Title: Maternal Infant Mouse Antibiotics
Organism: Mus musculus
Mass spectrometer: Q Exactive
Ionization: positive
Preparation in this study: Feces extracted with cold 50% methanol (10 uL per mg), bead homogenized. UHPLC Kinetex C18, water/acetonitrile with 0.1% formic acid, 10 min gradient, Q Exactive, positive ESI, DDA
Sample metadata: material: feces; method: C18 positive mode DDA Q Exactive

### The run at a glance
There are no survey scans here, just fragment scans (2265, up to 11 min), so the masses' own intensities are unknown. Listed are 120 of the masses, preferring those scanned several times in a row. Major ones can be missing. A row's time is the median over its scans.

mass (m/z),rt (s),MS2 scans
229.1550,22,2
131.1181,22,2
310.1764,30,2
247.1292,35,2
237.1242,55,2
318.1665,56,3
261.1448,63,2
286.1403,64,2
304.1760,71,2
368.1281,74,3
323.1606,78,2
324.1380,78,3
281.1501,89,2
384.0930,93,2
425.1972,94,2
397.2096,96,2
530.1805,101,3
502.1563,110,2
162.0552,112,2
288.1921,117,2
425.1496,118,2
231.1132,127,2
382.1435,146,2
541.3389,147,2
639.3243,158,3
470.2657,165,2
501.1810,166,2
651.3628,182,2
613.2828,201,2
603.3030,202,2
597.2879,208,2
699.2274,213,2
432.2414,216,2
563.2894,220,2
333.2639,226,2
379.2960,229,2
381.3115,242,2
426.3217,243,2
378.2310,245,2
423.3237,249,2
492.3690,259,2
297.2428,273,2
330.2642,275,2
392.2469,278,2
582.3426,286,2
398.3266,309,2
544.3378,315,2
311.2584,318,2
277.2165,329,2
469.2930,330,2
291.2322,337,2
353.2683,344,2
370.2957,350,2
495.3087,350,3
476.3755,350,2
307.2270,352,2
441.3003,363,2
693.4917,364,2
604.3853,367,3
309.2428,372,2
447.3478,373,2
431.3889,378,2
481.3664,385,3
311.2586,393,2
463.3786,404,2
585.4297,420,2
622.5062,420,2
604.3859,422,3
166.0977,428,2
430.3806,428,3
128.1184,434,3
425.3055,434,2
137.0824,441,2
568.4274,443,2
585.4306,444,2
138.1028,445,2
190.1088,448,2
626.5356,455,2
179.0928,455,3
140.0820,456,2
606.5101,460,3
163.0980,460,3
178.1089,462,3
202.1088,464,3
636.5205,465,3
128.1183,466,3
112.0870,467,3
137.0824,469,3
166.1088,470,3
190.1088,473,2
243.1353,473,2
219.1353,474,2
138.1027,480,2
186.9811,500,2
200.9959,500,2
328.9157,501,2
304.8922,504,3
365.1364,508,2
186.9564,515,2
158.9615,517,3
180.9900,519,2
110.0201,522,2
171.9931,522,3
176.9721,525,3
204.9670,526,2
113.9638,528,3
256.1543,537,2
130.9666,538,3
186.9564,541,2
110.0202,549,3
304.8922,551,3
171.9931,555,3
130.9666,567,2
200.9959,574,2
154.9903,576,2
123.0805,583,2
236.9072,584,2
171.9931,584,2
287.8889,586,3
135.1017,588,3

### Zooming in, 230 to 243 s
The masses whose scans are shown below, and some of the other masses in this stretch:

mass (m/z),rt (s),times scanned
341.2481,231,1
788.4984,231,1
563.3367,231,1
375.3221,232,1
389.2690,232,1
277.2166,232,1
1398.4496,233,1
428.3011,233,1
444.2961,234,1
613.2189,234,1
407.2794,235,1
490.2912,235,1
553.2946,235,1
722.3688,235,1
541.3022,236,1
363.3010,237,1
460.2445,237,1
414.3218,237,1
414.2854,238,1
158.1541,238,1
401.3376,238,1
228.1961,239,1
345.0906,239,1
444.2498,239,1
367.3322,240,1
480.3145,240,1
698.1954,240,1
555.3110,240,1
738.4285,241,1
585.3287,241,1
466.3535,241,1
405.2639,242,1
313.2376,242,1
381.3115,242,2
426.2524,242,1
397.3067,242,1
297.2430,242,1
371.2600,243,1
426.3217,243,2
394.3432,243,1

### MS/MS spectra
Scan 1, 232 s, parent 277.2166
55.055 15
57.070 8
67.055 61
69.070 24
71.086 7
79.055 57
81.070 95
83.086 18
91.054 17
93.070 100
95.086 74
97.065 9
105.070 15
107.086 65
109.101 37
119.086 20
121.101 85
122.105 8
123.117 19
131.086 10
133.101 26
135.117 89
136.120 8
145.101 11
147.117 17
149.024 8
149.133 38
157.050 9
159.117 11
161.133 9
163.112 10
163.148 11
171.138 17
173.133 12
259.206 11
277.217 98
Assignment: Ion formula C18H29O2+; adduct and structure open. Estimated probability 1.00.
Annotated peaks: 277.217 C18H29O2+ (precursor); 259.206 C18H27O+ (H2O lost); 173.133 C13H17+ (C5H12O2 lost); 171.138 C10H19O2+ (C8H10 lost); 163.148 C12H19+ (C6H10O2 lost); 163.112 C11H15O+ (C7H14O lost); 161.133 C12H17+ (C6H12O2 lost); 159.117 C12H15+ (C6H14O2 lost); 149.133 C11H17+ (C7H12O2 lost); 147.117 C11H15+ (C7H14O2 lost); 145.101 C11H13+ (C7H16O2 lost); 135.117 C10H15+ (C8H14O2 lost); 133.101 C10H13+ (C8H16O2 lost); 131.086 C10H11+ (C8H18O2 lost); 123.117 C9H15+ (C9H14O2 lost); 121.101 C9H13+ (C9H16O2 lost); 119.086 C9H11+ (C9H18O2 lost); 109.101 C8H13+ (C10H16O2 lost); 107.086 C8H11+ (C10H18O2 lost); 105.070 C8H9+ (C10H20O2 lost); 97.065 C6H9O+ (C12H20O lost); 95.086 C7H11+ (C11H18O2 lost); 93.070 C7H9+ (C11H20O2 lost); 91.054 C7H7+ (C11H22O2 lost); 83.086 C6H11+ (C12H18O2 lost); 81.070 C6H9+ (C12H20O2 lost); 79.055 C6H7+ (C12H22O2 lost); 71.086 C5H11+; 69.070 C5H9+; 67.055 C5H7+; 57.070 C4H9+; 55.055 C4H7+

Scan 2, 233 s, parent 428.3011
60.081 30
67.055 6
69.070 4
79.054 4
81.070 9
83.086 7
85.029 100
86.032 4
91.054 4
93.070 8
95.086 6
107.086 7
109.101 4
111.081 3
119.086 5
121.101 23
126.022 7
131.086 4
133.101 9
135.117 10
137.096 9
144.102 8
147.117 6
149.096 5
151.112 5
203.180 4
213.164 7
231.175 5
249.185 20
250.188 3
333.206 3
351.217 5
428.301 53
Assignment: [M+H]+ of CAR 16:2;O2, C23H41NO6 (rule-based lipid annotation). Only the carbons, unsaturation and extra oxygens of the chain are known.
Annotated peaks: 428.301 C23H42NO6+ (precursor); 351.217 C20H31O5+; 249.185 C16H25O2+ (C7H17NO4 lost); 231.175 C16H23O+; 213.164 C16H21+; 151.112 C10H15O+; 149.096 C10H13O+; 147.117 C11H15+; 144.102 C7H14NO2+; 137.096 C9H13O+; 135.117 C10H15+; 133.101 C10H13+; 131.086 C10H11+; 121.101 C9H13+; 119.086 C9H11+; 107.086 C8H11+; 95.086 C7H11+; 93.070 C7H9+; 85.029 C4H5O2+; 83.086 C6H11+; 81.070 C6H9+; 67.055 C5H7+; 60.081 C3H10N+

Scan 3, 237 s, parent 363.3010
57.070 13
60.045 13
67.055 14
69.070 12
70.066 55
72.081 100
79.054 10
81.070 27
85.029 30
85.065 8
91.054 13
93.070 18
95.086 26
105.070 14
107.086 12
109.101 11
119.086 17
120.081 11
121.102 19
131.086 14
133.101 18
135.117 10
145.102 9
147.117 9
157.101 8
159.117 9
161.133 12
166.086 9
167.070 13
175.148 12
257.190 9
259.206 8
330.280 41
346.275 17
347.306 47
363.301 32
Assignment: Ion formula C22H39N2O2+; adduct and structure open. Estimated probability 0.98.
Annotated peaks: 363.301 C22H39N2O2+ (precursor); 346.275 C22H36NO2+ (NH3 lost); 259.206 C18H27O+ (C4H12N2O lost); 175.148 C13H19+ (C9H20N2O2 lost); 166.086 C9H12NO2+ (C13H27N lost); 161.133 C12H17+; 159.117 C12H15+; 157.101 C12H13+; 147.117 C11H15+; 145.102 C11H13+; 135.117 C10H15+; 133.101 C10H13+; 131.086 C10H11+; 121.102 C9H13+; 120.081 C8H10N+; 119.086 C9H11+; 109.101 C8H13+; 107.086 C8H11+; 105.070 C8H9+; 95.086 C7H11+; 93.070 C7H9+; 91.054 C7H7+; 85.065 C5H9O+; 85.029 C4H5O2+; 81.070 C6H9+; 79.054 C6H7+; 72.081 C4H10N+; 70.066 C4H8N+; 69.070 C5H9+; 67.055 C5H7+; 60.045 C2H6NO+; 57.070 C4H9+

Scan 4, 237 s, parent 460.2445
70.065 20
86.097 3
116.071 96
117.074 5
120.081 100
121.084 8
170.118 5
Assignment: Ion formula C24H34N3O6+; adduct and structure open. Estimated probability 0.97. Likely class: Carboxylic acids and derivatives.
Annotated peaks: 170.118 C9H16NO2+; 120.081 C8H10N+; 116.071 C5H10NO2+; 70.065 C4H8N+

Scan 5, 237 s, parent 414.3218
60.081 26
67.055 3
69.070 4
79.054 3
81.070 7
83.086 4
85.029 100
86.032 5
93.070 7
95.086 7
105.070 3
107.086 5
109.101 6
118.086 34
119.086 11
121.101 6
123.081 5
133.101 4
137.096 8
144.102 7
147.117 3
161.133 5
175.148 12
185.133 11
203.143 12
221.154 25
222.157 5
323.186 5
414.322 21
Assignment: Level 3: CAR 16:1;O | C23H43NO5 | [M+H]+.
Annotated peaks: 414.322 C23H44NO5+ (precursor); 221.154 C14H21O2+; 203.143 C14H19O+; 185.133 C14H17+; 175.148 C13H19+; 161.133 C12H17+; 144.102 C7H14NO2+; 137.096 C9H13O+; 133.101 C10H13+; 123.081 C8H11O+; 121.101 C9H13+; 119.086 C9H11+; 118.086 C5H12NO2+; 109.101 C8H13+; 107.086 C8H11+; 95.086 C7H11+; 93.070 C7H9+; 85.029 C4H5O2+; 81.070 C6H9+; 69.070 C5H9+; 60.081 C3H10N+

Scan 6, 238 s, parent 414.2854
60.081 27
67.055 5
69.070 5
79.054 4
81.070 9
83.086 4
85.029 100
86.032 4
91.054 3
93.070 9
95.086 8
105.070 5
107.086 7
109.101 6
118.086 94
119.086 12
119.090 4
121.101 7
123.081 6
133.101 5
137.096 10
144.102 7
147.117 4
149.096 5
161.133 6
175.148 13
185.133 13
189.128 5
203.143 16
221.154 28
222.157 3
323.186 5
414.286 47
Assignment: [M+H]+ of CAR 15:2;O2, C22H39NO6 (rule-based lipid annotation). Only the carbons, unsaturation and extra oxygens of the chain are known.
Annotated peaks: 414.286 C22H40NO6+ (precursor); 221.154 C14H21O2+ (C8H19NO4 lost); 203.143 C14H19O+; 189.128 C13H17O+; 185.133 C14H17+; 175.148 C13H19+; 161.133 C12H17+; 149.096 C10H13O+; 147.117 C11H15+; 144.102 C7H14NO2+; 137.096 C9H13O+; 133.101 C10H13+; 123.081 C8H11O+; 121.101 C9H13+; 119.086 C9H11+; 118.086 C5H12NO2+; 109.101 C8H13+; 107.086 C8H11+; 105.070 C8H9+; 95.086 C7H11+; 93.070 C7H9+; 85.029 C4H5O2+; 83.086 C6H11+; 81.070 C6H9+; 79.054 C6H7+; 69.070 C5H9+; 67.055 C5H7+; 60.081 C3H10N+

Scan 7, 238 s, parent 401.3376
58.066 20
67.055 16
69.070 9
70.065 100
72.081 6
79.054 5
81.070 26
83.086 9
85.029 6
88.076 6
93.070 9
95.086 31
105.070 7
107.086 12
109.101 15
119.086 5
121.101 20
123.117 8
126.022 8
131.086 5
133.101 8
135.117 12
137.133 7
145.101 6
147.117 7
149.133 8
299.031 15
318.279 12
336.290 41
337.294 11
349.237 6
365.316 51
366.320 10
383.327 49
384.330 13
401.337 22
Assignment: Ion C22H45N2O4+, likely [M+H]+ of C22H44N2O4; structure open. Estimated probability 0.94.
Annotated peaks: 401.337 C22H45N2O4+ (precursor); 383.327 C22H43N2O3+ (H2O lost); 365.316 C22H41N2O2+ (2 H2O lost); 336.290 C21H38NO2+; 318.279 C21H36NO+; 149.133 C11H17+; 147.117 C11H15+; 145.101 C11H13+; 137.133 C10H17+; 135.117 C10H15+; 133.101 C10H13+; 131.086 C10H11+; 123.117 C9H15+; 121.101 C9H13+; 119.086 C9H11+; 109.101 C8H13+; 107.086 C8H11+; 105.070 C8H9+; 95.086 C7H11+; 93.070 C7H9+; 88.076 C4H10NO+; 85.029 C4H5O2+; 83.086 C6H11+; 81.070 C6H9+; 79.054 C6H7+; 72.081 C4H10N+; 70.065 C4H8N+; 69.070 C5H9+; 67.055 C5H7+; 58.066 C3H8N+

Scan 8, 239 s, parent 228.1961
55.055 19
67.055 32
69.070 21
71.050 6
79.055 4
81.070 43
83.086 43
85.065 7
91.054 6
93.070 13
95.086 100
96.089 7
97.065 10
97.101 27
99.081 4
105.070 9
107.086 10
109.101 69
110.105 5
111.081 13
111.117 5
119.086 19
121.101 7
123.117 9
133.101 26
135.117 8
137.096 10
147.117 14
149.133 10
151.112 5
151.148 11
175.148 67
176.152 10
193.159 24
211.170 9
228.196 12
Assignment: Ion formula C13H26NO2+; adduct and structure open. Estimated probability 1.00. Likely class: Fatty Acyls.
Annotated peaks: 228.196 C13H26NO2+ (precursor); 211.170 C13H23O2+ (NH3 lost); 193.159 C13H21O+ (H2O + NH3 lost); 175.148 C13H19+ (2 H2O + NH3 lost); 151.148 C11H19+ (C2H7NO2 lost); 151.112 C10H15O+; 149.133 C11H17+; 147.117 C11H15+; 135.117 C10H15+; 133.101 C10H13+; 123.117 C9H15+ (C4H11NO2 lost); 121.101 C9H13+; 119.086 C9H11+; 111.117 C8H15+ (C5H11NO2 lost); 111.081 C7H11O+ (C6H15NO lost); 109.101 C8H13+ (C5H13NO2 lost); 107.086 C8H11+; 105.070 C8H9+; 99.081 C6H11O+ (C7H15NO lost); 97.101 C7H13+ (C6H13NO2 lost); 97.065 C6H9O+ (C7H17NO lost); 95.086 C7H11+ (C6H15NO2 lost); 93.070 C7H9+; 91.054 C7H7+; 85.065 C5H9O+ (C8H17NO lost); 83.086 C6H11+ (C7H15NO2 lost); 81.070 C6H9+ (C7H17NO2 lost); 79.055 C6H7+; 71.050 C4H7O+ (C9H19NO lost); 69.070 C5H9+ (C8H17NO2 lost); 67.055 C5H7+ (C8H19NO2 lost); 55.055 C4H7+ (C9H19NO2 lost)

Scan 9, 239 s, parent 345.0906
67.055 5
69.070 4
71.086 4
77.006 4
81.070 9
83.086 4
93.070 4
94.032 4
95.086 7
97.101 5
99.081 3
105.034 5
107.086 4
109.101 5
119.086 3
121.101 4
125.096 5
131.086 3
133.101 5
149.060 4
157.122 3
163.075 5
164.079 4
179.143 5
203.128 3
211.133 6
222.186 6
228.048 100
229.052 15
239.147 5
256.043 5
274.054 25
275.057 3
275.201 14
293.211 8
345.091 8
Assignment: Fragments with one fitting formula: 125.096 C8H13O+, 95.086 C7H11+, 81.070 C6H9+. Candidate ion formulas, none certain: C11H18N2NaO9+ 0.36; C17H17N2O4S+ 0.24. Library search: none.

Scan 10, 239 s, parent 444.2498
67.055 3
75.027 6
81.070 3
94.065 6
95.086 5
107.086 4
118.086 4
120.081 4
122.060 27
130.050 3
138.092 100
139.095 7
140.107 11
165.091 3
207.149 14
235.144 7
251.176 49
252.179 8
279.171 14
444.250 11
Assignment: Candidate ion formulas, none certain: C24H34N3O5+ 0.67. The first would be C24H33N3O5 as [M+H]+. Assuming C24H34N3O5+: fragment formulas: 279.171 C15H23N2O3+, 251.176 C14H23N2O2+, 235.144 C13H19N2O2+, 207.149 C12H19N2O+, 140.107 C8H14NO+, 138.092 C8H12NO+, 122.060 C7H8NO+, 95.086 C7H11+, 94.065 C6H8N+. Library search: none.

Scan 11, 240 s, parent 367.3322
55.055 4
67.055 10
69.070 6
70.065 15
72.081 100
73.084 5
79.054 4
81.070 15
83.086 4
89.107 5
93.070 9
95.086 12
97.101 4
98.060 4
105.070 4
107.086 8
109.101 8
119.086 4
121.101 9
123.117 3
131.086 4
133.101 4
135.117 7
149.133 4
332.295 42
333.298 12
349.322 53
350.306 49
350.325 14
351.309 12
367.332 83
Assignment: Ion formula C22H43N2O2+; adduct and structure open. Estimated probability 0.99.
Annotated peaks: 367.332 C22H43N2O2+ (precursor); 350.306 C22H40NO2+ (NH3 lost); 349.322 C22H41N2O+ (H2O lost); 332.295 C22H38NO+ (H2O + NH3 lost); 135.117 C10H15+; 121.101 C9H13+; 109.101 C8H13+; 107.086 C8H11+; 95.086 C7H11+; 93.070 C7H9+; 89.107 C4H13N2+; 81.070 C6H9+; 72.081 C4H10N+; 70.065 C4H8N+; 69.070 C5H9+; 67.055 C5H7+

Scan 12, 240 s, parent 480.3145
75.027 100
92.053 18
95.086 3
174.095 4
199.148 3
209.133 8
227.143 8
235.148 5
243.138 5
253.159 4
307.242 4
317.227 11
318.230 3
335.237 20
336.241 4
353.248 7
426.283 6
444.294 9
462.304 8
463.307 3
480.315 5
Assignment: [M+H]+ of C27H45NO4S; a weak lead is CSCCNC(=O)CCC(C)C1CCC2C3C(=O)CC4CC(O)CCC4(C)C3CC(O)C12C or something close to it. Estimated probability 0.52. Likely class: Steroids and steroid derivatives.
Candidates for C27H45NO4S [M+H]+, with the chance of each: CSCCNC(=O)CCC(C)C1CCC2C3C(=O)CC4CC(O)CCC4(C)C3CC(O)C12C 0.32; none of these 0.68
Annotated peaks: 480.315 C27H46NO4S+ (precursor); 462.304 C27H44NO3S+ (H2O lost); 444.294 C27H42NO2S+ (2 H2O lost); 426.283 C27H40NOS+ (3 H2O lost); 353.248 C24H33O2+; 335.237 C24H31O+; 317.227 C24H29+; 243.138 C16H19O2+; 235.148 C18H19+; 227.143 C16H19O+; 209.133 C16H17+; 92.053 C3H10NS+; 75.027 C3H7S+

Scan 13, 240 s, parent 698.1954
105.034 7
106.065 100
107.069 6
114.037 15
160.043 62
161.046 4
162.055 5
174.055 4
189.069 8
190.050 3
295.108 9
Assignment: Best ion formula, uncertain: C32H36N5O9S2+. Estimated probability 0.60.
Annotated peaks: 162.055 C9H8NO2+; 160.043 C6H10NO2S+; 114.037 C5H8NS+; 106.065 C7H8N+; 105.034 C7H5O+

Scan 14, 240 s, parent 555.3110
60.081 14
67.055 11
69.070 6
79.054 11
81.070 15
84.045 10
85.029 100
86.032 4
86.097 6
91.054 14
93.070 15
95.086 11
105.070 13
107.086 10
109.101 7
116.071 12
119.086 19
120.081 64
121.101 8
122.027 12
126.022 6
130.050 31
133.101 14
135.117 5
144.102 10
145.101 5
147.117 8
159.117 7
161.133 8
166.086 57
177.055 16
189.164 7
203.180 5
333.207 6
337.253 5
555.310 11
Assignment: Fragments with one fitting formula: 166.086 C9H12NO2+, 161.133 C12H17+, 159.117 C12H15+, 147.117 C11H15+, 144.102 C7H14NO2+, 133.101 C10H13+, 130.050 C5H8NO3+, 121.101 C9H13+, 120.081 C8H10N+, 119.086 C9H11+, 116.071 C5H10NO2+, 109.101 C8H13+, 107.086 C8H11+, 105.070 C8H9+, 95.086 C7H11+, 93.070 C7H9+, 91.054 C7H7+, 86.097 C5H12N+, 85.029 C4H5O2+, 84.045 C4H6NO+, 81.070 C6H9+, 79.054 C6H7+, 69.070 C5H9+, 67.055 C5H7+, 60.081 C3H10N+. Commonly read as 120.081 (phenylalanine immonium), 85.029 (the acylcarnitine marker), though other structures fit. Candidate ion formulas, none certain: C28H47N2O7S+ 0.29. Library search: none.

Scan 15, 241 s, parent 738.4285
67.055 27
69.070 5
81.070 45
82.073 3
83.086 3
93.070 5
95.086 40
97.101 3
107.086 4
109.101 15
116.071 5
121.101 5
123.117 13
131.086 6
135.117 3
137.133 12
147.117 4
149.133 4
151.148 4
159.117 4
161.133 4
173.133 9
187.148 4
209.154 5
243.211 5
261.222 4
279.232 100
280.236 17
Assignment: Ion C36H68NO10S2+, likely [2M+NH4]+ of C18H32O5S; structure open. This ion alone may not settle the call. Estimated probability 0.73.
Annotated peaks: 279.232 C18H31O2+; 243.211 C18H27+; 209.154 C13H21O2+; 173.133 C13H17+; 161.133 C12H17+; 151.148 C11H19+; 147.117 C11H15+; 137.133 C10H17+; 131.086 C10H11+; 123.117 C9H15+; 121.101 C9H13+; 116.071 C5H10NO2+; 109.101 C8H13+; 107.086 C8H11+; 95.086 C7H11+; 93.070 C7H9+; 81.070 C6H9+; 69.070 C5H9+; 67.055 C5H7+

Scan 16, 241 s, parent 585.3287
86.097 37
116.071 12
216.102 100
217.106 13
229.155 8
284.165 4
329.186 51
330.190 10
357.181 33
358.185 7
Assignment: Fragments with one fitting formula: 116.071 C5H10NO2+, 86.097 C5H12N+. Commonly read as 86.097 (leucine or isoleucine immonium), though other structures fit. Candidate ion formulas, none certain: C31H45N4O7+ 0.23. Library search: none.

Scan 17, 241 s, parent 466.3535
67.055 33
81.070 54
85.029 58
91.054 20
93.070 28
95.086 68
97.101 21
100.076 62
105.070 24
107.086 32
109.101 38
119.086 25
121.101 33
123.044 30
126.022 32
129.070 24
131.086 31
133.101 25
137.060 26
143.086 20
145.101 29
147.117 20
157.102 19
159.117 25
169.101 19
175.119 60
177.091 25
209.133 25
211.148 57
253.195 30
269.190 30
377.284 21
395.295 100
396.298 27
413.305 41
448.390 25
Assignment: Lipid: CAR 20:3;O (C27H47NO5, [M+H]+).
Annotated peaks: 413.305 C27H41O3+ (2 H2O + NH3 lost); 395.295 C27H39O2+; 377.284 C27H37O+; 253.195 C19H25+; 211.148 C16H19+; 209.133 C16H17+; 177.091 C11H13O2+; 169.101 C13H13+; 159.117 C12H15+; 157.102 C12H13+; 147.117 C11H15+; 145.101 C11H13+; 143.086 C11H11+; 137.060 C8H9O2+; 133.101 C10H13+; 131.086 C10H11+; 129.070 C10H9+; 123.044 C7H7O2+; 121.101 C9H13+; 119.086 C9H11+; 109.101 C8H13+; 107.086 C8H11+; 105.070 C8H9+; 100.076 C5H10NO+; 97.101 C7H13+; 95.086 C7H11+; 93.070 C7H9+; 91.054 C7H7+; 85.029 C4H5O2+; 81.070 C6H9+; 67.055 C5H7+

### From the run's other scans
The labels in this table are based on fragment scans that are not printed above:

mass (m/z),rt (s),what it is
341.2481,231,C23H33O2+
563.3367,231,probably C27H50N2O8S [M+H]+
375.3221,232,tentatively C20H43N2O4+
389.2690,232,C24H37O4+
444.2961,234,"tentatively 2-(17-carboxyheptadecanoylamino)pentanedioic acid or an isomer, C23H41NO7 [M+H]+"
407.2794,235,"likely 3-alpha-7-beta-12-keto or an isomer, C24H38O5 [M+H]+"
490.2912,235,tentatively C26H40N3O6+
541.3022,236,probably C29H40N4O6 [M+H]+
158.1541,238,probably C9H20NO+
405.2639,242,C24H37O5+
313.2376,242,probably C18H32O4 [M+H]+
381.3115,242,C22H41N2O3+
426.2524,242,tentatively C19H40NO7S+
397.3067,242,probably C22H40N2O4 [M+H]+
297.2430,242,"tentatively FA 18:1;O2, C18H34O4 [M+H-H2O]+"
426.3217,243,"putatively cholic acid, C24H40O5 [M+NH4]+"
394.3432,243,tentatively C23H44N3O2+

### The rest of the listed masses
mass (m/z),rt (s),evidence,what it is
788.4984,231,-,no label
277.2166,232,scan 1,C18H29O2+
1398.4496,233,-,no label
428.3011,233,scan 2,"CAR 16:2;O2, C23H41NO6 [M+H]+"
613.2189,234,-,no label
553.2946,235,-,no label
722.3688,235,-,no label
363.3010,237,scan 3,C22H39N2O2+
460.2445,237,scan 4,C24H34N3O6+
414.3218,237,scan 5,"CAR 16:1;O, C23H43NO5 [M+H]+"
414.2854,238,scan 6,"CAR 15:2;O2, C22H39NO6 [M+H]+"
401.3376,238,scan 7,probably C22H44N2O4 [M+H]+
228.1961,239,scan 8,C13H26NO2+
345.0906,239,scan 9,no label
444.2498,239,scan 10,no label
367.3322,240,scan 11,C22H43N2O2+
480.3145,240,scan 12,"tentatively CSCCNC(=O)CCC(C)C1CCC2C3C(=O)CC4CC(O)CCC4(C)C3CC(O)C12C or an isomer, C27H45NO4S [M+H]+"
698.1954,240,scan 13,tentatively C32H36N5O9S2+
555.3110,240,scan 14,no label
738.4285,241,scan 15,probably C18H32O5S [2M+NH4]+
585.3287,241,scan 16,no label
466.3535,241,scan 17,"CAR 20:3;O, C27H47NO5 [M+H]+"
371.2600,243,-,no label